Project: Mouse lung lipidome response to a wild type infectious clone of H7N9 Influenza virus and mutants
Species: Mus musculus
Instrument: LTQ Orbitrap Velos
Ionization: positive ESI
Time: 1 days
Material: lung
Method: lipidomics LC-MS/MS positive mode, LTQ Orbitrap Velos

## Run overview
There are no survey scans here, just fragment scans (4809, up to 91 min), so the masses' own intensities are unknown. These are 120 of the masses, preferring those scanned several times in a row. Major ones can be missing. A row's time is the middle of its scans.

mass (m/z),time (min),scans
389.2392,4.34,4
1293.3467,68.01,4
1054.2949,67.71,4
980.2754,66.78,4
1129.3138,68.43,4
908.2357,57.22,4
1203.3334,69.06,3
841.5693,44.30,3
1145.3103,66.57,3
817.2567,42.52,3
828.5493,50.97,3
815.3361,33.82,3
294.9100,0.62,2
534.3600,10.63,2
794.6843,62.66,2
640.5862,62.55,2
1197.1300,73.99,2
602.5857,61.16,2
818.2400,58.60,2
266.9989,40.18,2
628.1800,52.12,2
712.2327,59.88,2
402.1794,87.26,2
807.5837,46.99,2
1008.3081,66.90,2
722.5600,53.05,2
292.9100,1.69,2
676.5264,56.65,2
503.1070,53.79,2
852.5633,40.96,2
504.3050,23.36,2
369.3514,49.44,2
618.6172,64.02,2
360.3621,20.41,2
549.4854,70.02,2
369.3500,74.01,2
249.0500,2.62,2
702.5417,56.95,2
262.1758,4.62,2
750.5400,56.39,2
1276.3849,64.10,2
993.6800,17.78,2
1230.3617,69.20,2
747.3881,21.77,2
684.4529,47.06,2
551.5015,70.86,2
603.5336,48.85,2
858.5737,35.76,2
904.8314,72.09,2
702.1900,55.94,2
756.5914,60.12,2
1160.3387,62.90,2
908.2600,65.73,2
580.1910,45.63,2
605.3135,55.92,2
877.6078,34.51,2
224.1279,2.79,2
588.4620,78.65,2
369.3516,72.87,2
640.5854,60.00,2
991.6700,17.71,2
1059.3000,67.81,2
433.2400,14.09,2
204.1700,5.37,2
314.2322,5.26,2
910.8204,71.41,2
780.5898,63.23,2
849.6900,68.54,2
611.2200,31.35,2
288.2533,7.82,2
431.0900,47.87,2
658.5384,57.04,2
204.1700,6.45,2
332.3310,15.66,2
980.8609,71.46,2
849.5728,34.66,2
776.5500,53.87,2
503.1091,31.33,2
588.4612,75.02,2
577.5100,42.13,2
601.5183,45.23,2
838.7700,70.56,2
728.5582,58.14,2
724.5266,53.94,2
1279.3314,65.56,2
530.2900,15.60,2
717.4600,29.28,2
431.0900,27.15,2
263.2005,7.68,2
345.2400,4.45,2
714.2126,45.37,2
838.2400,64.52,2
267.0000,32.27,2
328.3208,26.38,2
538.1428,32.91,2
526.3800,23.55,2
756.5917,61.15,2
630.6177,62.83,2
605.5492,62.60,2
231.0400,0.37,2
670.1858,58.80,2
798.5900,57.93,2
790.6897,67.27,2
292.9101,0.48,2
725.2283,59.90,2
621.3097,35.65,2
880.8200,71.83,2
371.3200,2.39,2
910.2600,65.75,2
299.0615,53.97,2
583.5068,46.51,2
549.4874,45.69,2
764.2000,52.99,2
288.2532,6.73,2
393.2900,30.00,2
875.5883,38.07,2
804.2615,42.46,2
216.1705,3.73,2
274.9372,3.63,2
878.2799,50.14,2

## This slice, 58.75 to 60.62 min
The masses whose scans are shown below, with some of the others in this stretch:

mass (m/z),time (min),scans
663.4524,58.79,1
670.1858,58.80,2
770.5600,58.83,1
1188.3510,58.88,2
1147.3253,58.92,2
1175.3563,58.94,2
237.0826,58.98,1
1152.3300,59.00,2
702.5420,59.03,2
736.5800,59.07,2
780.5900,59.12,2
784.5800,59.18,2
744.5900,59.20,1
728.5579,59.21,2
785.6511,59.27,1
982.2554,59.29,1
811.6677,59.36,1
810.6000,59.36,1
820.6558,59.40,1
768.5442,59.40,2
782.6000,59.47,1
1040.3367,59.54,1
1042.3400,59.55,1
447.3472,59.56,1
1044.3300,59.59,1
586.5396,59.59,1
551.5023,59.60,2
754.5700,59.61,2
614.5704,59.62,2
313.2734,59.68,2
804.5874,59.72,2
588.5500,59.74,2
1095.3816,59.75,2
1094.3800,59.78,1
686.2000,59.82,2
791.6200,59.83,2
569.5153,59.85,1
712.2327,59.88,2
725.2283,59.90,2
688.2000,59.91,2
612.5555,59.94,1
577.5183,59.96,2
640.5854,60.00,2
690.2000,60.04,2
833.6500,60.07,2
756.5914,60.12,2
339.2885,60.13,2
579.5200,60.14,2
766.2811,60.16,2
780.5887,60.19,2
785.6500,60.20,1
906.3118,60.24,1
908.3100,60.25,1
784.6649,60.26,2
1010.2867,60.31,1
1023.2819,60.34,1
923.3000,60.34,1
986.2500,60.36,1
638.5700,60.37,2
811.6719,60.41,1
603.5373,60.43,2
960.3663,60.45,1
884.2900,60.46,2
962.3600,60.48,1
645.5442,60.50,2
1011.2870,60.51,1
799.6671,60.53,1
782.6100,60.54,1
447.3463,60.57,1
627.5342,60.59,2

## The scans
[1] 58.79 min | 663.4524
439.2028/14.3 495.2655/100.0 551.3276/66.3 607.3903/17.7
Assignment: Likely Tris(2,4-di-tert-butylphenyl)phosphate, CC(C)(C)c1ccc(OP(=O)(Oc2ccc(C(C)(C)C)cc2C(C)(C)C)Oc2ccc(C(C)(C)C)cc2C(C)(C)C)c(C(C)(C)C)c1 (C42H63O4P, [M+H]+). Estimated probability 0.80. Likely class: Organic phosphoric acids and derivatives.
Chance of each structure for C42H63O4P [M+H]+:
Tris(2,4-di-tert-butylphenyl)phosphate, CC(C)(C)c1ccc(OP(=O)(Oc2ccc(C(C)(C)C)cc2C(C)(C)C)Oc2ccc(C(C)(C)C)cc2C(C)(C)C)c(C(C)(C)C)c1, p=80%
tris(3,5-ditert-butylphenyl) phosphate, CC(C)(C)c1cc(OP(=O)(Oc2cc(C(C)(C)C)cc(C(C)(C)C)c2)Oc2cc(C(C)(C)C)cc(C(C)(C)C)c2)cc(C(C)(C)C)c1, p=4%
not listed, p=16%
Assigned peaks:
607.3903: C38H56O4P+ (C4H8 lost)
551.3276: C34H48O4P+
495.2655: C30H40O4P+
439.2028: C26H32O4P+

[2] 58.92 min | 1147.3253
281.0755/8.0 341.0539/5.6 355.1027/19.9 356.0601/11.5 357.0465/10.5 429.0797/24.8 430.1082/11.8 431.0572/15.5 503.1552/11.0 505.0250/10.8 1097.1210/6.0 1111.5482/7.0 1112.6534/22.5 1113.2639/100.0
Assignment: Ion formula probably C54H60NaO26+. Much of the strong signal is not assigned to this ion.

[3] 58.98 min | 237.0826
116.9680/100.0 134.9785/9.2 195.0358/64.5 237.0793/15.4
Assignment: Likely inorganic or metal-containing ion. Estimated probability 0.93.

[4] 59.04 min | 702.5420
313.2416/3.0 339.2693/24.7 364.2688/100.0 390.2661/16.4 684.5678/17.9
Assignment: Ion formula probably C39H77NO7P+.

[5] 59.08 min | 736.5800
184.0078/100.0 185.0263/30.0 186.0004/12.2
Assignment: Ion formula probably C40H83NO8P+. A better scan would help confirm this.

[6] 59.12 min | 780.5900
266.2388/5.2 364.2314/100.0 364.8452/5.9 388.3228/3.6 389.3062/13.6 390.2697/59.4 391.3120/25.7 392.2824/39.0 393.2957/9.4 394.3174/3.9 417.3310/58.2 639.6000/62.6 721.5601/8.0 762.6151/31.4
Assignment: Ion formula probably C45H83NO7P+. A better scan would help confirm this. Estimated probability 0.73.
Assigned peaks:
389.3062: C25H41O3+

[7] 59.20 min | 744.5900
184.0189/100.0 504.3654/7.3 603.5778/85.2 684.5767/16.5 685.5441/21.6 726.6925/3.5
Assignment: Ion formula probably C42H83NO7P+. A better scan would help confirm this.

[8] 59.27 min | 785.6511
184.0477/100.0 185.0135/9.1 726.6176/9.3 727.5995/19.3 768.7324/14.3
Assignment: Ion formula probably C45H90N2O6P+.

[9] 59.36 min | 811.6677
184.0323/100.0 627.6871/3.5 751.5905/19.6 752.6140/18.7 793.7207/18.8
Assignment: Ion formula probably C47H92N2O6P+. Another ion of the same compound would help confirm this.

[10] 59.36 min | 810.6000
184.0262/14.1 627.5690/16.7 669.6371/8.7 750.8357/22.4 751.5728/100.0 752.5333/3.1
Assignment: Ion formula probably C46H85NO8P+. Much of the strong signal is not assigned to this ion.

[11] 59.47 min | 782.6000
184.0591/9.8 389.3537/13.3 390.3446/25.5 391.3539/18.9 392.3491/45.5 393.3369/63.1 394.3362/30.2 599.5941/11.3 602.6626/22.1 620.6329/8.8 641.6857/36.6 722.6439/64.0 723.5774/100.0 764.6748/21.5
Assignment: Ion formula probably C45H85NO7P+. A better scan would help confirm this.

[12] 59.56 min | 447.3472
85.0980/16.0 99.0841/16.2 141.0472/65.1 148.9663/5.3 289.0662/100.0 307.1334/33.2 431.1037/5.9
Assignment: Ion formula probably C28H47O4+. A better scan would help confirm this. Much of the strong signal is not assigned to this ion.

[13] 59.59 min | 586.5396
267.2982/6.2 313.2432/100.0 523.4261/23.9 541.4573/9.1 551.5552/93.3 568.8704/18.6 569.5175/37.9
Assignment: Ion formula probably C35H72NO5+. A better scan would help confirm this. Much of the strong signal is not assigned to this ion.

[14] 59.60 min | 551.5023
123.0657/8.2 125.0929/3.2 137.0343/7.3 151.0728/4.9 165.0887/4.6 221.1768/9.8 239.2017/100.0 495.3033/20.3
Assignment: Ion formula probably C35H67O4+. Estimated probability 0.50.
Assigned peaks:
239.2017: C15H27O2+
123.0657: C4H11O4+

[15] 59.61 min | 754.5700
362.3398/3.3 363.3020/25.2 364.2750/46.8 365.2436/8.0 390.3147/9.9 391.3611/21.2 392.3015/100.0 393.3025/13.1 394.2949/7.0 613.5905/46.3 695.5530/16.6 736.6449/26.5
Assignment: Ion formula probably C43H81NO7P+. A better scan would help confirm this.

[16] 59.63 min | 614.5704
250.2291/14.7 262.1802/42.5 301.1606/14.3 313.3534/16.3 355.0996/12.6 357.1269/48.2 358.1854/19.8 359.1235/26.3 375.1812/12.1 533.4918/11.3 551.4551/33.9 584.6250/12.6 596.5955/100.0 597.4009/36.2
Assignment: Ion formula probably C37H76NO5+. A better scan would help confirm this. Much of the strong signal is not assigned to this ion.

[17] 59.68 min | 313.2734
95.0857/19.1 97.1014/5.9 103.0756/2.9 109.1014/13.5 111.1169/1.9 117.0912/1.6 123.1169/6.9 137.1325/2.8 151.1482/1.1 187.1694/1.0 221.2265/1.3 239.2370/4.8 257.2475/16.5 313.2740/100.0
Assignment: Ion formula C19H37O3+; adduct and structure open. Estimated probability 1.00. Likely class: Glycerolipids.
Assigned peaks:
313.2740: C19H37O3+ precursor
257.2475: C16H33O2+ (C3H4O lost)
239.2370: C16H31O+ (C3H6O2 lost)
221.2265: C16H29+ (C3H8O3 lost)
187.1694: C11H23O2+
151.1482: C11H19+
137.1325: C10H17+
123.1169: C9H15+
117.0912: C6H13O2+
111.1169: C8H15+
109.1014: C8H13+
103.0756: C5H11O2+
97.1014: C7H13+
95.0857: C7H11+

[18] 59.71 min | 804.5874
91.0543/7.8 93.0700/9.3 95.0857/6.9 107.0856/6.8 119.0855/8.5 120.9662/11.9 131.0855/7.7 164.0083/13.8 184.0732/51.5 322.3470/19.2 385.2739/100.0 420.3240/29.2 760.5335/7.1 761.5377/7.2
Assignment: Ion formula C47H83NO7P+; adduct and structure open. Estimated probability 1.00. Likely class: Glycerophospholipids.
Assigned peaks:
385.2739: C25H37O3+
322.3470: C22H44N+
184.0732: C5H15NO4P+
131.0855: C10H11+
119.0855: C9H11+
107.0856: C8H11+
95.0857: C7H11+
93.0700: C7H9+
91.0543: C7H7+

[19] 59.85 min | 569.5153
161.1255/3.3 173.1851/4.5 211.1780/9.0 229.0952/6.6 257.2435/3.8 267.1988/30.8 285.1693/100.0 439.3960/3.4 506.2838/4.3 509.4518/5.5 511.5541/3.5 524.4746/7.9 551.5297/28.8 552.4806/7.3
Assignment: Ion formula probably C35H69O5+. A better scan would help confirm this.

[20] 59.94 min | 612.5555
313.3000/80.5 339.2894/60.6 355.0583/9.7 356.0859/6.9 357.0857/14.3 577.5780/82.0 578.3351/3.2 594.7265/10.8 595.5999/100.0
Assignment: Ion formula probably C37H74NO5+. Much of the strong signal is not assigned to this ion.

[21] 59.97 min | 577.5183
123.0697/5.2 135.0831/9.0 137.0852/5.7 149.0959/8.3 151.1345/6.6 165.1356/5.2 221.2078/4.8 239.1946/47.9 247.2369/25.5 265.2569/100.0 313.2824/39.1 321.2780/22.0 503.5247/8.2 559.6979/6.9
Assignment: Ion formula probably C37H69O4+.

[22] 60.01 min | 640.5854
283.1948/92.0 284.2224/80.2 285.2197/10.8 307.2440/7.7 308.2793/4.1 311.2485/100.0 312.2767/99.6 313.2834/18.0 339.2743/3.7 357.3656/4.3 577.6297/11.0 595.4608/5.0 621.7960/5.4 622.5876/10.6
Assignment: Ion formula probably C39H78NO5+.

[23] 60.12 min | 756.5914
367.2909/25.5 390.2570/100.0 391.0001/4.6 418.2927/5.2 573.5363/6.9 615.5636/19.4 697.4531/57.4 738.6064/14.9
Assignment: Ion formula C43H83NO7P+; adduct and structure open. Estimated probability 0.97. Likely class: Glycerophospholipids. A better scan would help confirm this.
Assigned peaks:
573.5363: C35H74O3P+

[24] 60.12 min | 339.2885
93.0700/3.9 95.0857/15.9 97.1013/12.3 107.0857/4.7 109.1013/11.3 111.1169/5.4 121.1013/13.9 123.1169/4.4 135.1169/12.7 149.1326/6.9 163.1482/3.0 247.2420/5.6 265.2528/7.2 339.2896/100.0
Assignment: Likely formula C21H40O4 ([M+H-H2O]+, ion C21H39O3+). Estimated probability 0.84.
Assigned peaks:
339.2896: C21H39O3+ precursor
265.2528: C18H33O+ (C3H6O2 lost)
247.2420: C18H31+ (C3H8O3 lost)
163.1482: C12H19+
149.1326: C11H17+
135.1169: C10H15+
123.1169: C9H15+
121.1013: C9H13+
111.1169: C8H15+
109.1013: C8H13+
107.0857: C8H11+
97.1013: C7H13+
95.0857: C7H11+
93.0700: C7H9+

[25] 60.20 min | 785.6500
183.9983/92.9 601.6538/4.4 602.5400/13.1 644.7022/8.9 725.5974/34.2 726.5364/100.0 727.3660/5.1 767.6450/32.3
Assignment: Ion formula probably C45H90N2O6P+. A better scan would help confirm this. Much of the strong signal is not assigned to this ion.

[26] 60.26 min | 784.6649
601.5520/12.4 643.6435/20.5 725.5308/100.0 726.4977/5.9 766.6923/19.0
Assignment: Ion formula C46H90NO8+; adduct and structure open. A better scan would help confirm this. Much of the strong signal is not assigned to this ion.

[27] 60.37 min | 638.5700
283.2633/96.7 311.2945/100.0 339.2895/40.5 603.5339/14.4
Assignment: Fragments are those of a diacylglycerol. Mass fits DG 18:1_18:1, C39H72O5, as [M+NH4]+.
Assigned peaks:
603.5339: C39H71O4+ (H2O + NH3 lost)
339.2895: C21H39O3+
311.2945: C20H39O2+
283.2633: C18H35O2+

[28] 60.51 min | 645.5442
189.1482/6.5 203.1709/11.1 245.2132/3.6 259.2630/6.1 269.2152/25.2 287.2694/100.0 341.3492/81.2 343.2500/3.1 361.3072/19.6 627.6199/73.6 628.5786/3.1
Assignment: Ion formula probably C41H73O5+. Much of the strong signal is not assigned to this ion.

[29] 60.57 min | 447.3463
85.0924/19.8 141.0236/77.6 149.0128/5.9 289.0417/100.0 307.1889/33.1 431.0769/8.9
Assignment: Likely formula C28H46O4 ([M+H]+, ion C28H47O4+). Much of the strong signal is not assigned to this ion.

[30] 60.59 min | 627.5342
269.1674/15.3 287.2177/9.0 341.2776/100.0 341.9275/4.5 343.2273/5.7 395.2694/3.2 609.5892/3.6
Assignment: Ion formula probably C41H71O4+. A better scan would help confirm this. Much of the strong signal is not assigned to this ion.

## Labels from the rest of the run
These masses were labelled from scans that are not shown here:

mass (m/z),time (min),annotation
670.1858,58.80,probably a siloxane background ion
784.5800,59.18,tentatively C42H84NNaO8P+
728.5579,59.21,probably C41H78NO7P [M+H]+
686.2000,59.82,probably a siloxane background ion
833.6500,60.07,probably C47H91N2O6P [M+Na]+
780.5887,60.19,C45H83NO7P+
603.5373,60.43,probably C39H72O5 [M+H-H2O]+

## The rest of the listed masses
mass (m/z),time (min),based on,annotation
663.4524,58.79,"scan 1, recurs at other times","likely Tris(2,4-di-tert-butylphenyl)phosphate, C42H63O4P [M+H]+, usually a lab contaminant (perhaps background, or a peak's tail)"
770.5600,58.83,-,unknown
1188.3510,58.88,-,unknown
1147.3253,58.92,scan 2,tentatively C54H60NaO26+ (the spectrum may be mixed)
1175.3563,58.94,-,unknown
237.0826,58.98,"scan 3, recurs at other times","probably an inorganic or metal-containing ion (perhaps background, or a peak's tail)"
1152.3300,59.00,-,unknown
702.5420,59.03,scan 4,tentatively C39H77NO7P+
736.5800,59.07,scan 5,tentatively C40H83NO8P+
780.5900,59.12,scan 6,tentatively C45H83NO7P+
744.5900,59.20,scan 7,tentatively C42H83NO7P+
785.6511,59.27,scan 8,tentatively C45H90N2O6P+
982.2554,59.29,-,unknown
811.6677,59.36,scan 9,tentatively C47H92N2O6P+
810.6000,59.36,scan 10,tentatively C46H85NO8P+ (the spectrum may be mixed)
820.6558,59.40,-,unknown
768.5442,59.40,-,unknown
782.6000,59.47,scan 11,tentatively C45H85NO7P+
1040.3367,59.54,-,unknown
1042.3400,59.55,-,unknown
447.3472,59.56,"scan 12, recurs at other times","tentatively C28H47O4+ (the spectrum may be mixed) (perhaps background, or a peak's tail)"
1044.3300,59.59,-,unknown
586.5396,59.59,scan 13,tentatively C35H72NO5+ (the spectrum may be mixed)
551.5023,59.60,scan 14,tentatively C35H67O4+
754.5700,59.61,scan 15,tentatively C43H81NO7P+
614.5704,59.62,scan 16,tentatively C37H76NO5+ (the spectrum may be mixed)
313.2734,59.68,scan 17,C19H37O3+
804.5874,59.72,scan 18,C47H83NO7P+
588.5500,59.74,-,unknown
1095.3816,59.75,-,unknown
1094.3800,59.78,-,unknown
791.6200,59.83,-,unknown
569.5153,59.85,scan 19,tentatively C35H69O5+
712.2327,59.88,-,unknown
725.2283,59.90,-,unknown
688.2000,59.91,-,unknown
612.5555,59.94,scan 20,tentatively C37H74NO5+ (the spectrum may be mixed)
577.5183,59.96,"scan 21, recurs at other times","tentatively C37H69O4+ (perhaps background, or a peak's tail)"
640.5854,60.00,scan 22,tentatively C39H78NO5+
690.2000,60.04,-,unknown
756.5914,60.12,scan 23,probably C43H83NO7P+
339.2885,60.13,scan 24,probably C21H40O4 [M+H-H2O]+
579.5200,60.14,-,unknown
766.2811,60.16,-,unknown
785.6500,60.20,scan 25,tentatively C45H90N2O6P+ (the spectrum may be mixed)
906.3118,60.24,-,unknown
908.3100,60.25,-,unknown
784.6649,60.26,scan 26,probably C46H90NO8+ (the spectrum may be mixed)
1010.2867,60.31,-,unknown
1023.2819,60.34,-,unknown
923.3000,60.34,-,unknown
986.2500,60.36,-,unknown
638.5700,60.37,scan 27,"DG 18:1_18:1, C39H72O5 [M+NH4]+"
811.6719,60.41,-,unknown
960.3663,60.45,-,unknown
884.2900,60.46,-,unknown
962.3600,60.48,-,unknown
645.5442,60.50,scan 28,tentatively C41H73O5+ (the spectrum may be mixed)
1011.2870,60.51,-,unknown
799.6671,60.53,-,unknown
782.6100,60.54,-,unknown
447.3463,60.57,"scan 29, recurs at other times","probably C28H46O4 [M+H]+ (the spectrum may be mixed) (perhaps background, or a peak's tail)"
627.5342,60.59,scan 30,tentatively C41H71O4+ (the spectrum may be mixed)